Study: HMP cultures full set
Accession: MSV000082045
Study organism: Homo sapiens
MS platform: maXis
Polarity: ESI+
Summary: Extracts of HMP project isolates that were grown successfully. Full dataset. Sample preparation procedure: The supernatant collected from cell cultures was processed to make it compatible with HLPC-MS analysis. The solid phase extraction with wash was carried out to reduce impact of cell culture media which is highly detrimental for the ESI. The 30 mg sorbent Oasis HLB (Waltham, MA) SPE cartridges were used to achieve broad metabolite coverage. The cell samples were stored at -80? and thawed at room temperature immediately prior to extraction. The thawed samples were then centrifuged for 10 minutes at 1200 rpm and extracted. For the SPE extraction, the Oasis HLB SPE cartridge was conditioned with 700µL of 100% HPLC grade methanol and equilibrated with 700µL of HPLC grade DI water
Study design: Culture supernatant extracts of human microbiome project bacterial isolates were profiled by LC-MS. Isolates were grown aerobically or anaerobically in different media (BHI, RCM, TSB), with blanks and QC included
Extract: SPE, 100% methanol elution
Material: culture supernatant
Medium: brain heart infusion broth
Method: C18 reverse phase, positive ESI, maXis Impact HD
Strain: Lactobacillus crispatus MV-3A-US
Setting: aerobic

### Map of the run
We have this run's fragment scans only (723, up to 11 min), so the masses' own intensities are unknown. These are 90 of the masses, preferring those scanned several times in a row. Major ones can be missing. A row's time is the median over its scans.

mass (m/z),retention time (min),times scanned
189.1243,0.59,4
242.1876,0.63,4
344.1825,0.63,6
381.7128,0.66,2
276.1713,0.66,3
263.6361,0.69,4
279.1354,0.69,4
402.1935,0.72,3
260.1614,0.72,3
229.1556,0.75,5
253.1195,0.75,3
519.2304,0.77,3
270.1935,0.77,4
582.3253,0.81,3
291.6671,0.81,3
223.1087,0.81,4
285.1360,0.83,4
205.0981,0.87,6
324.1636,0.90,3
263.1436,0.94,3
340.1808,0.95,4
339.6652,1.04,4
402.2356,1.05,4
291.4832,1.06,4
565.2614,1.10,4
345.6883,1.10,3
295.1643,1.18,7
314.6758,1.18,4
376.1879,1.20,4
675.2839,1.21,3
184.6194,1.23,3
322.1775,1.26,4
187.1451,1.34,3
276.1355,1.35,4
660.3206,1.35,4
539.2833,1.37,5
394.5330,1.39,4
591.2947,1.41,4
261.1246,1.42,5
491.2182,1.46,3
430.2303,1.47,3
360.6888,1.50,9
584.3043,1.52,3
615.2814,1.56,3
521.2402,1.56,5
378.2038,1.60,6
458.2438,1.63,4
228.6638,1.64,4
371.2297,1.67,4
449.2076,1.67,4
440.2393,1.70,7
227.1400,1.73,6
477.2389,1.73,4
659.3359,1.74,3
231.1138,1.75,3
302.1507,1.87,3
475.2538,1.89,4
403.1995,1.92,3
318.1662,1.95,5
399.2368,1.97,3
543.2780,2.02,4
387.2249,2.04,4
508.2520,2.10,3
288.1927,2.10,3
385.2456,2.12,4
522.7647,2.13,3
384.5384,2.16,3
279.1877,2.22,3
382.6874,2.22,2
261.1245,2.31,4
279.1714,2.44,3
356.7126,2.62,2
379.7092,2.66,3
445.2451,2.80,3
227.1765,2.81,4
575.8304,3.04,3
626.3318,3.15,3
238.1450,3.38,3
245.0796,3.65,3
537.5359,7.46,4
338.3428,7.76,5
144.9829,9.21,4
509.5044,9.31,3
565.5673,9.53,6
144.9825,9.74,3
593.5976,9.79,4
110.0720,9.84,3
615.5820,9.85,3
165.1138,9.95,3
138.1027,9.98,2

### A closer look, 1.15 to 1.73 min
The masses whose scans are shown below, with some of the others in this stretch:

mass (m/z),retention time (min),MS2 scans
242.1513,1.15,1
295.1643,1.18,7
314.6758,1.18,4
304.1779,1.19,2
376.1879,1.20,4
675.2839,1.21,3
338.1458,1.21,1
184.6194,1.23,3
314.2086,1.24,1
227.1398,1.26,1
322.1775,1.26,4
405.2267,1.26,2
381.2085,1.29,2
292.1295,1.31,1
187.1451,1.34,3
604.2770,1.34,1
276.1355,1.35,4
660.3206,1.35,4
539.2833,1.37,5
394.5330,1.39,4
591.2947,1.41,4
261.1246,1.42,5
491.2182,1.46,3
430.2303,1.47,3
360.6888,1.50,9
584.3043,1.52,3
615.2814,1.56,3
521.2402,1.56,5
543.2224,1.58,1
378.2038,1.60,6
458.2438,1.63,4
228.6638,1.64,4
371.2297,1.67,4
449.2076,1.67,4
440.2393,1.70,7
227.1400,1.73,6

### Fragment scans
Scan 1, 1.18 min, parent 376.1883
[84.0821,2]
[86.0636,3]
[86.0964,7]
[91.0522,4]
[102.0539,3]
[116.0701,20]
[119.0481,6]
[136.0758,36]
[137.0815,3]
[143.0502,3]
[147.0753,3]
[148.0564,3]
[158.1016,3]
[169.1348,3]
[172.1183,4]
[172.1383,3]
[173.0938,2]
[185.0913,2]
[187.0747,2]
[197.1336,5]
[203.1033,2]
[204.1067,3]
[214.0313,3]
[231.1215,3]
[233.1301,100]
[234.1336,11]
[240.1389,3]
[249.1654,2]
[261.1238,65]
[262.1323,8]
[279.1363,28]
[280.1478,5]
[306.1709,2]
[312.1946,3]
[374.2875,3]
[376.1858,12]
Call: Likely Pro-Tyr-Pro, O=C(NC(Cc1ccc(O)cc1)C(=O)N1CCCC1C(=O)O)C1CCCN1 or a close isomer (C19H25N3O5, [M+H]+).
Peaks: 376.1858 = precursor | 279.1363 = C14H19N2O4+ (C5H7NO lost) | 261.1238 = C14H17N2O3+ (C5H9NO2 lost) | 233.1301 = C13H17N2O2+ (C6H9NO3 lost) | 197.1336 = C15H17+ (C4H9N3O5 lost) | 136.0758 = C8H10NO+ | 116.0701 = C5H10NO2+ | 86.0964 = C5H12N+

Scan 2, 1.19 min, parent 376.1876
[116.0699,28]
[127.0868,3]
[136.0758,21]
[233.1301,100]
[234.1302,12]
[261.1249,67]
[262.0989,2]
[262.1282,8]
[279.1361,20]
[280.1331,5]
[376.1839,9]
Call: Likely Pro-Tyr-Pro, O=C(NC(Cc1ccc(O)cc1)C(=O)N1CCCC1C(=O)O)C1CCCN1 or a close isomer (C19H25N3O5, [M+H]+).
Peaks: 376.1839 = precursor | 280.1331 = C18H18NO2+ | 279.1361 = C14H19N2O4+ (C5H7NO lost) | 261.1249 = C14H17N2O3+ (C5H9NO2 lost) | 233.1301 = C13H17N2O2+ (C6H9NO3 lost) | 136.0758 = C8H10NO+ | 116.0699 = C5H10NO2+

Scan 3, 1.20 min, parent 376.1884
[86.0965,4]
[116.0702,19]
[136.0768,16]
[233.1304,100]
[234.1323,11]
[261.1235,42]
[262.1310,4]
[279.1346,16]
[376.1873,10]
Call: Likely Pro-Tyr-Pro, O=C(NC(Cc1ccc(O)cc1)C(=O)N1CCCC1C(=O)O)C1CCCN1 or a close isomer (C19H25N3O5, [M+H]+).
Peaks: 376.1873 = precursor | 279.1346 = C14H19N2O4+ (C5H7NO lost) | 261.1235 = C14H17N2O3+ (C5H9NO2 lost) | 233.1304 = C13H17N2O2+ (C6H9NO3 lost) | 136.0768 = C8H10NO+ | 116.0702 = C5H10NO2+

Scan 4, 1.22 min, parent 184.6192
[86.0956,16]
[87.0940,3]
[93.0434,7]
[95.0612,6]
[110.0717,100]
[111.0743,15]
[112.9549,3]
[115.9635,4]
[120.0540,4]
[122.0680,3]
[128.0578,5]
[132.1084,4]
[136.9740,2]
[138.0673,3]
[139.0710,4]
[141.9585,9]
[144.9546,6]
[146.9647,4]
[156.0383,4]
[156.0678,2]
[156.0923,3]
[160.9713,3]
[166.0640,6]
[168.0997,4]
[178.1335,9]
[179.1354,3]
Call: No confident formula. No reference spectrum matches.

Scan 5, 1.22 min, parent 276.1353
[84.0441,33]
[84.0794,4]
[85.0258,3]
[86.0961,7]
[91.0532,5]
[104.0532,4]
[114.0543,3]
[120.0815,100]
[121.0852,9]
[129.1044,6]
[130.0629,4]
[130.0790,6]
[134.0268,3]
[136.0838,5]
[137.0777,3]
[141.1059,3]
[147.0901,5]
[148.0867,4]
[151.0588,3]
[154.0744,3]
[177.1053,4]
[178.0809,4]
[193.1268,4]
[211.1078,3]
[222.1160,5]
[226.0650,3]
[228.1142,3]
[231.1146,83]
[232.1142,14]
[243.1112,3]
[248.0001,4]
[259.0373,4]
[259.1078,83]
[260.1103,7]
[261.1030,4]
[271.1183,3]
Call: The ion is C14H18N3O3+. Likely class: Carboxylic acids and derivatives.
Peaks: 259.1078 = C14H15N2O3+ (NH3 lost) | 231.1146 = C13H15N2O2+ (CH3NO lost) | 148.0867 = C8H10N3+ (C6H8O3 lost) | 91.0532 = C7H7+ (C7H11N3O3 lost) | 86.0961 = C5H12N+ (C9H6N2O3 lost) | 84.0441 = C4H6NO+ (C10H12N2O2 lost)

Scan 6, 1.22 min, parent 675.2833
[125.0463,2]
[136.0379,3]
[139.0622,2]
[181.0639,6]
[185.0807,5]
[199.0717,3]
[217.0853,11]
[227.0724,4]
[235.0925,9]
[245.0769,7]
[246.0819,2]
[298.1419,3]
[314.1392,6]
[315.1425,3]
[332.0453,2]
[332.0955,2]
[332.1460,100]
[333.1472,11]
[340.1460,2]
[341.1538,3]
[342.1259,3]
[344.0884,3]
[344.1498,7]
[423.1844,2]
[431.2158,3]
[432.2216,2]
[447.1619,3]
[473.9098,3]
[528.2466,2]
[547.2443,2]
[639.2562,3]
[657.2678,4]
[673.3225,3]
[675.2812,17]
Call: Ion C27H43N6O14+, likely [M+H]+ of C27H42N6O14; structure open. Likely class: Polypeptides.
Peaks: 675.2812 = precursor | 235.0925 = C8H15N2O6+ | 185.0807 = C9H13O4+
Possible structures for C27H42N6O14 [M+H]+ (probability): CC(C)C(NC(=O)C(CC(=O)O)NC(=O)C(N)CCC(=O)O)C(=O)N1CCCC1C(=O)NC(CO)C(=O)NC(CCC(=O)O)C(=O)O (in silico), p=0.11 | CC(C)C(NC(=O)C(CCC(=O)O)NC(=O)C(N)CC(=O)O)C(=O)N1CCCC1C(=O)NC(CO)C(=O)NC(CCC(=O)O)C(=O)O (in silico), p=0.04 | other, p=0.85

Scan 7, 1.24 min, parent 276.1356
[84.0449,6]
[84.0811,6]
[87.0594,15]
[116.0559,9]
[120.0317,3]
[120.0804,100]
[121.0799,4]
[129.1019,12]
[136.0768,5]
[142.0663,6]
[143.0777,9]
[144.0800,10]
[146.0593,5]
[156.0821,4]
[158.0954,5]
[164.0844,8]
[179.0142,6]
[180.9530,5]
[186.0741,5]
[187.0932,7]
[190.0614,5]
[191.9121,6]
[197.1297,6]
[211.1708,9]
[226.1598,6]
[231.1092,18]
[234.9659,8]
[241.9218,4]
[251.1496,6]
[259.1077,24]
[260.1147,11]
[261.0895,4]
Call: Ion C14H18N3O3+, likely [M+H]+ of C14H17N3O3; structure open. A better scan would help confirm this.
Peaks: 260.1147 = C14H16N2O3+• | 259.1077 = C14H15N2O3+ (NH3 lost) | 190.0614 = C9H8N3O2+ (C5H10O lost) | 156.0821 = C11H10N+ (C3H8N2O3 lost) | 146.0593 = C9H8NO+ (C5H10N2O2 lost) | 144.0800 = C10H10N+ (C4H8N2O3 lost) | 142.0663 = C10H8N+ (C4H10N2O3 lost) | 136.0768 = C8H10NO+ (C6H8N2O2 lost) | 129.1019 = C6H13N2O+ (C8H5NO2 lost) | 84.0811 = C5H10N+ (C9H8N2O3 lost) | 84.0449 = C4H6NO+ (C10H12N2O2 lost)

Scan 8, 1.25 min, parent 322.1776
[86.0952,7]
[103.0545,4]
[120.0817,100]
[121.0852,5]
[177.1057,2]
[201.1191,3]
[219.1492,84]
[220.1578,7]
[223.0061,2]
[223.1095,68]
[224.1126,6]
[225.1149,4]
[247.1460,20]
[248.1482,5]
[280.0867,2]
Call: Likely Val-Phe-Gly, CC(C)C(N)C(=O)NC(Cc1ccccc1)C(=O)NCC(=O)O or a close isomer (C16H23N3O4, [M+H]+). Likely class: Polypeptides.
Peaks: 247.1460 = C14H19N2O2+ (C2H5NO2 lost) | 223.1095 = C11H15N2O3+ (C5H9NO lost) | 219.1492 = C13H19N2O+ (C3H5NO3 lost)

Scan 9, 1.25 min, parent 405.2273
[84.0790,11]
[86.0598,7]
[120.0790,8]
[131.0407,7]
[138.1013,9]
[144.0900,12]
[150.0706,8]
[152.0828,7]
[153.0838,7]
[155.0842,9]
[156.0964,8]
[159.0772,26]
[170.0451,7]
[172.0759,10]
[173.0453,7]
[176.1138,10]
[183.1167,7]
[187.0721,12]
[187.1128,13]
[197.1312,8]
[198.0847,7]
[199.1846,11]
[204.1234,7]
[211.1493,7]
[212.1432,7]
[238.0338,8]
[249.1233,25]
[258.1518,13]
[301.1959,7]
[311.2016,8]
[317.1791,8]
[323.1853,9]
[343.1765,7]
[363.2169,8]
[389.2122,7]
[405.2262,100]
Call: Neutral losses: C2H2O to 363.2169. By mass alone: 86.0598 C4H8NO+. No confident formula. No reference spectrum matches.

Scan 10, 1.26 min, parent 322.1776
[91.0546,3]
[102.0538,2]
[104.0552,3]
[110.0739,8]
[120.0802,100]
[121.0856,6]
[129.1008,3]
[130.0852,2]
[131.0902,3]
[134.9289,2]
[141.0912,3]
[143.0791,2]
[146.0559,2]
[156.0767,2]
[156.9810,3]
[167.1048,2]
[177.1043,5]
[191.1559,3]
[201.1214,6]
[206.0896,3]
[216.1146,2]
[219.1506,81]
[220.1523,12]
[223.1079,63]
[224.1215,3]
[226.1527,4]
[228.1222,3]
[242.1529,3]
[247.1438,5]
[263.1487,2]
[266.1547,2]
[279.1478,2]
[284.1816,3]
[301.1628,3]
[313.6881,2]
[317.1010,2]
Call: Likely Val-Phe-Gly, CC(C)C(N)C(=O)NC(Cc1ccccc1)C(=O)NCC(=O)O or a close isomer (C16H23N3O4, [M+H]+). Likely class: Polypeptides.
Peaks: 247.1438 = C14H19N2O2+ (C2H5NO2 lost) | 223.1079 = C11H15N2O3+ (C5H9NO lost) | 219.1506 = C13H19N2O+ (C3H5NO3 lost)

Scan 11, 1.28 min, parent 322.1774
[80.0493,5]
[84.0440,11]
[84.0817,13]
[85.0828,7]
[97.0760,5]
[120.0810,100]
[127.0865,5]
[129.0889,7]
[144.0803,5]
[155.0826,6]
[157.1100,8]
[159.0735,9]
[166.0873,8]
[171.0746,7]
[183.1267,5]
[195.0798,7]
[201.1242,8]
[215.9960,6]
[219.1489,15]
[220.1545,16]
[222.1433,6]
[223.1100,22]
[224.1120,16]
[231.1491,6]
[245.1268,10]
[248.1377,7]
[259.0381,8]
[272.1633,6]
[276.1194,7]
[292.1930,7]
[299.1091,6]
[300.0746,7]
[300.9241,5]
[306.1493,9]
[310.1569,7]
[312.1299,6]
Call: [M+H]+ of C16H23N3O4; a weak lead is Val-Phe-Gly, CC(C)C(N)C(=O)NC(Cc1ccccc1)C(=O)NCC(=O)O or something close to it. A better scan would help confirm this.
Peaks: 231.1491 = C14H19N2O+ (C2H5NO3 lost) | 223.1100 = C14H13N3+• | 219.1489 = C13H19N2O+ (C3H5NO3 lost) | 201.1242 = C9H17N2O3+ (C7H7NO lost) | 195.0798 = C14H11O+ | 166.0873 = C9H12NO2+ (C7H12N2O2 lost) | 155.0826 = C7H11N2O2+ (C9H13NO2 lost) | 144.0803 = C10H10N+ (C6H14N2O4 lost) | 127.0865 = C6H11N2O+ (C10H13NO3 lost) | 97.0760 = C5H9N2+ | 84.0817 = C5H10N+ | 84.0440 = C4H6NO+ | 80.0493 = C5H6N+

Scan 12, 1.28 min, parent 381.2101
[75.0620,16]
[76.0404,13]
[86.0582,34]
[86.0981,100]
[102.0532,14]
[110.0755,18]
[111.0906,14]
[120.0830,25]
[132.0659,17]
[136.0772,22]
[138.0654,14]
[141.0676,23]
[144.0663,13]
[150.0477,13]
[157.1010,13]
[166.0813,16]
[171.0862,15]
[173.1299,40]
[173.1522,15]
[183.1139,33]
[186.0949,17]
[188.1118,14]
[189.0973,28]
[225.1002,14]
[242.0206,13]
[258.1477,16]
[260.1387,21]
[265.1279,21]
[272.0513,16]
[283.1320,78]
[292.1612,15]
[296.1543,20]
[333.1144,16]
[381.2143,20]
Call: By mass alone: 144.0663 C6H10NO3+, 136.0772 C8H10NO+, 132.0659 C5H10NO3+, 76.0404 C2H6NO2+. Possible markers: 136.0772 (tyrosine immonium). No confident formula. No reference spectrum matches.

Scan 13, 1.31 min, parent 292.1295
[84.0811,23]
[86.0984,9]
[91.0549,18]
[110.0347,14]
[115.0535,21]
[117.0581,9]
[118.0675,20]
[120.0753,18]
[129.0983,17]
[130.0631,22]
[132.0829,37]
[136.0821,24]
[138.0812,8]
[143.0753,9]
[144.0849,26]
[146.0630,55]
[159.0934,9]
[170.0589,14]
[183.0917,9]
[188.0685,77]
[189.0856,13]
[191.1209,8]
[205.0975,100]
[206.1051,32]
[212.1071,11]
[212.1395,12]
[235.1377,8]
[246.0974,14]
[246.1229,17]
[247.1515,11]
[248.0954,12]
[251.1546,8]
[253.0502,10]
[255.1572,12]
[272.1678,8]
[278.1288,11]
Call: Ion C14H18N3O4+, likely [M+H]+ of C14H17N3O4; structure open. Likely class: Carboxylic acids and derivatives.
Peaks: 246.1229 = C13H16N3O2+ (CH2O2 lost) | 206.1051 = C11H14N2O2+• | 205.0975 = C11H13N2O2+ (C3H5NO2 lost) | 188.0685 = C6H10N3O4+ (C8H8 lost) | 183.0917 = C12H11N2+ (C2H7NO4 lost) | 170.0589 = C8H10O4+• | 115.0535 = C9H7+ (C5H11N3O4 lost) | 110.0347 = C4H4N3O+ (C10H14O3 lost) | 91.0549 = C7H7+ | 84.0811 = C5H10N+
Possible structures for C14H17N3O4 [M+H]+ (probability): NC(CO)C(=O)NC(Cc1c[nH]c2ccccc12)C(=O)O, p=0.21 | NC(COC(=O)C(N)Cc1c[nH]c2ccccc12)C(=O)O, p=0.07 | other, p=0.72

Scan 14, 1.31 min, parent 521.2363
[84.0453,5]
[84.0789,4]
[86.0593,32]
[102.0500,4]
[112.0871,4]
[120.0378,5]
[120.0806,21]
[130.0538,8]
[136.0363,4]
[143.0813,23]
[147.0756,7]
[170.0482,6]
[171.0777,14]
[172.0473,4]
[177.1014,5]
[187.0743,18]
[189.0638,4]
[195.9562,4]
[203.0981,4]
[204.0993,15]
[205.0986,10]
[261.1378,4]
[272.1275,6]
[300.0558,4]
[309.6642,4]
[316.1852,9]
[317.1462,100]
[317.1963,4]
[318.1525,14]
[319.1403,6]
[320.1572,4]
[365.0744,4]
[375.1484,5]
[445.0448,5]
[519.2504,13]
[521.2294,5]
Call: Ion C23H33N6O8+, likely [M+H]+ of C23H32N6O8; structure open.
Peaks: 375.1484 = C21H19N4O3+ | 317.1462 = C12H21N4O6+ | 205.0986 = C11H13N2O2+ | 204.0993 = C7H14N3O4+ | 171.0777 = C7H11N2O3+ | 143.0813 = C6H11N2O2+ | 112.0871 = C5H10N3+ | 86.0593 = C4H8NO+ | 84.0453 = C4H6NO+
Possible structures for C23H32N6O8 [M+H]+ (probability): NCC(=O)NC(Cc1ccccc1)C(=O)N1CC(O)CC1C(=O)NCC(=O)NC(CCC(N)=O)C(=O)O (in silico), p=0.21 | other, p=0.79

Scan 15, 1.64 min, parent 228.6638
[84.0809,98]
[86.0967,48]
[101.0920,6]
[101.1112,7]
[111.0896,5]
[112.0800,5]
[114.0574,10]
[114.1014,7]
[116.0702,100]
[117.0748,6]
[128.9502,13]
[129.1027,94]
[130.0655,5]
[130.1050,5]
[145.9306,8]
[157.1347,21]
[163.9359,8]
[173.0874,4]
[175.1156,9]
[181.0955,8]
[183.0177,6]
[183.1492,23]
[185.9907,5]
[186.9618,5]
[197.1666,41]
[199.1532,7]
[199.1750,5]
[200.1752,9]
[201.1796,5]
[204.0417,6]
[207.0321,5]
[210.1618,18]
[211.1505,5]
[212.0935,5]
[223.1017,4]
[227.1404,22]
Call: No confident formula. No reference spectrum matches.

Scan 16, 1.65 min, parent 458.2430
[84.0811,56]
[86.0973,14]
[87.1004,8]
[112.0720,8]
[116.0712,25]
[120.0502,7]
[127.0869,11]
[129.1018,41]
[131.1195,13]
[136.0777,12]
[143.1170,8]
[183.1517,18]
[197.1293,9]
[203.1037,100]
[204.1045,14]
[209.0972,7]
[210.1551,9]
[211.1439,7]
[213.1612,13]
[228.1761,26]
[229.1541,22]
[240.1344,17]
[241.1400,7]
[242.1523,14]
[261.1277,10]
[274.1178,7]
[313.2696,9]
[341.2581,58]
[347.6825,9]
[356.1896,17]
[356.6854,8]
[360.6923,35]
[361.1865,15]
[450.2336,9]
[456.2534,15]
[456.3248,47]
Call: By mass alone: 116.0712 C5H10NO2+, 86.0973 C5H12N+, 84.0811 C5H10N+. Possible markers: 84.0811 (lysine or pipecolate immonium). No confident formula. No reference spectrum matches.

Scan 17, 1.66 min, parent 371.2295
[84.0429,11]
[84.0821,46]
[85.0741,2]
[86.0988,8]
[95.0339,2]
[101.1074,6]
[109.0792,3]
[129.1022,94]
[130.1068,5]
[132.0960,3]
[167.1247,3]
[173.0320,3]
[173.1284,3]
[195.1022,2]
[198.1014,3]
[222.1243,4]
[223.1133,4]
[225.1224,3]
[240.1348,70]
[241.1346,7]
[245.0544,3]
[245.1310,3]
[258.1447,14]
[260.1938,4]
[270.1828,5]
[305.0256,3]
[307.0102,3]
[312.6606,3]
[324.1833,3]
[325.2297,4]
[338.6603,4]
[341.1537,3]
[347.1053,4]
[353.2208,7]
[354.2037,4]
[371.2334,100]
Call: Ranked ion formulas (unconfirmed): C17H31N4O5+, score 0.61. If right, neutral C17H30N4O5, [M+H]+. Under C17H31N4O5+: assigned ions: 354.2037 C17H28N3O5+, 353.2208 C17H29N4O4+, 270.1828 C13H24N3O3+, 258.1447 C11H20N3O4+, 241.1346 C15H17N2O+, 240.1348 C11H18N3O3+, 222.1243 C11H16N3O2+, 129.1022 C6H13N2O+, 101.1074 C5H13N2+, 84.0821 C5H10N+. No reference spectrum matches.

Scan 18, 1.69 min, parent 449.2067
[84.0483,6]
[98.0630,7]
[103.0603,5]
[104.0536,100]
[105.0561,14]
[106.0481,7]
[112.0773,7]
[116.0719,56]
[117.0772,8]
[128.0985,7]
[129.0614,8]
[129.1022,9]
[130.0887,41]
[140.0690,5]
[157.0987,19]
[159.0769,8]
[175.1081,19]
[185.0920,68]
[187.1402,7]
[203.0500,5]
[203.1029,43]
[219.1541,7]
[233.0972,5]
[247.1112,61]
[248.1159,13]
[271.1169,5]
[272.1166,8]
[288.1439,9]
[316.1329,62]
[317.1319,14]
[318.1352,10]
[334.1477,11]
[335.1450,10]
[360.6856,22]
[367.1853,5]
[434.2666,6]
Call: Likely CSCCC(NC(=O)C(NC(=O)C(N)C(C)O)C(C)O)C(=O)N1CCCC1C(=O)O or a close isomer (C18H32N4O7S, [M+H]+). Likely class: Carboxylic acids and derivatives.
Peaks: 367.1853 = C18H27N2O6+ | 335.1450 = C17H23N2O3S+ | 317.1319 = C17H21N2O2S+ | 316.1329 = C13H22N3O4S+ (C5H11NO3 lost) | 272.1166 = C9H22NO6S+ (C9H11N3O lost) | 247.1112 = C10H19N2O3S+ | 219.1541 = C10H23N2OS+ | 203.1029 = C8H15N2O4+ | 185.0920 = C8H13N2O3+ | 175.1081 = C7H15N2O3+ | 159.0769 = C6H11N2O3+ | 157.0987 = C7H13N2O2+ | 129.1022 = C6H13N2O+ | 116.0719 = C5H10NO2+ | 104.0536 = C4H10NS+

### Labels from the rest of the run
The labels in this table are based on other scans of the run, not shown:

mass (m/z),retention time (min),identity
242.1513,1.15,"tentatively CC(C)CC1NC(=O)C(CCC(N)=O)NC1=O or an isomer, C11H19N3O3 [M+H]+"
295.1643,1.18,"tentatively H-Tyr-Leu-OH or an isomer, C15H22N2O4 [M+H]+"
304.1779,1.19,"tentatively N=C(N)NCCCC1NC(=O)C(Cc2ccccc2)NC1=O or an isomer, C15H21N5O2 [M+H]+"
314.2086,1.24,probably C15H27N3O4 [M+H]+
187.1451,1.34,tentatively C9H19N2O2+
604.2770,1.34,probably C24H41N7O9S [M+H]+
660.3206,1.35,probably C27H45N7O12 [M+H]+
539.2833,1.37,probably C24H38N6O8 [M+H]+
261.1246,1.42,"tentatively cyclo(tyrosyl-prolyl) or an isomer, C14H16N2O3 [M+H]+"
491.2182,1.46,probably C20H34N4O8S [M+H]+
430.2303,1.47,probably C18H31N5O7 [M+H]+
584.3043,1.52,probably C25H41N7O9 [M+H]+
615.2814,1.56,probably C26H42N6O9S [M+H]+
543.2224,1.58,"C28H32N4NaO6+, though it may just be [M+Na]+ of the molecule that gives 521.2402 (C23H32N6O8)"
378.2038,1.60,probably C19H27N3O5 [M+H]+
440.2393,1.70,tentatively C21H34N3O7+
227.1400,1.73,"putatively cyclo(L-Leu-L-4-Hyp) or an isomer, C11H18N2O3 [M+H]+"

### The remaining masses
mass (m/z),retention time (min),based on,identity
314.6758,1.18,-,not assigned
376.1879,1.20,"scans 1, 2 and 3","likely Pro-Tyr-Pro or an isomer, C19H25N3O5 [M+H]+"
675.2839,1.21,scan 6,probably C27H42N6O14 [M+H]+
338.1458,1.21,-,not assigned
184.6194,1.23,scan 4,not assigned
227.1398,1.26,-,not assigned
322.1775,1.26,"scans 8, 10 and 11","likely Val-Phe-Gly or an isomer, C16H23N3O4 [M+H]+"
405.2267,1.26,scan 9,not assigned
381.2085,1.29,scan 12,not assigned
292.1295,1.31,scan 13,probably C14H17N3O4 [M+H]+
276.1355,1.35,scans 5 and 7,probably C14H17N3O3 [M+H]+
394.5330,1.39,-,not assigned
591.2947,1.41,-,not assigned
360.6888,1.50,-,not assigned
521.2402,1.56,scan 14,probably C23H32N6O8 [M+H]+
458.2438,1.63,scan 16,not assigned
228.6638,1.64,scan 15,not assigned
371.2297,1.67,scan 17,not assigned
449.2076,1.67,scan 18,"likely CSCCC(NC(=O)C(NC(=O)C(N)C(C)O)C(C)O)C(=O)N1CCCC1C(=O)O or an isomer, C18H32N4O7S [M+H]+"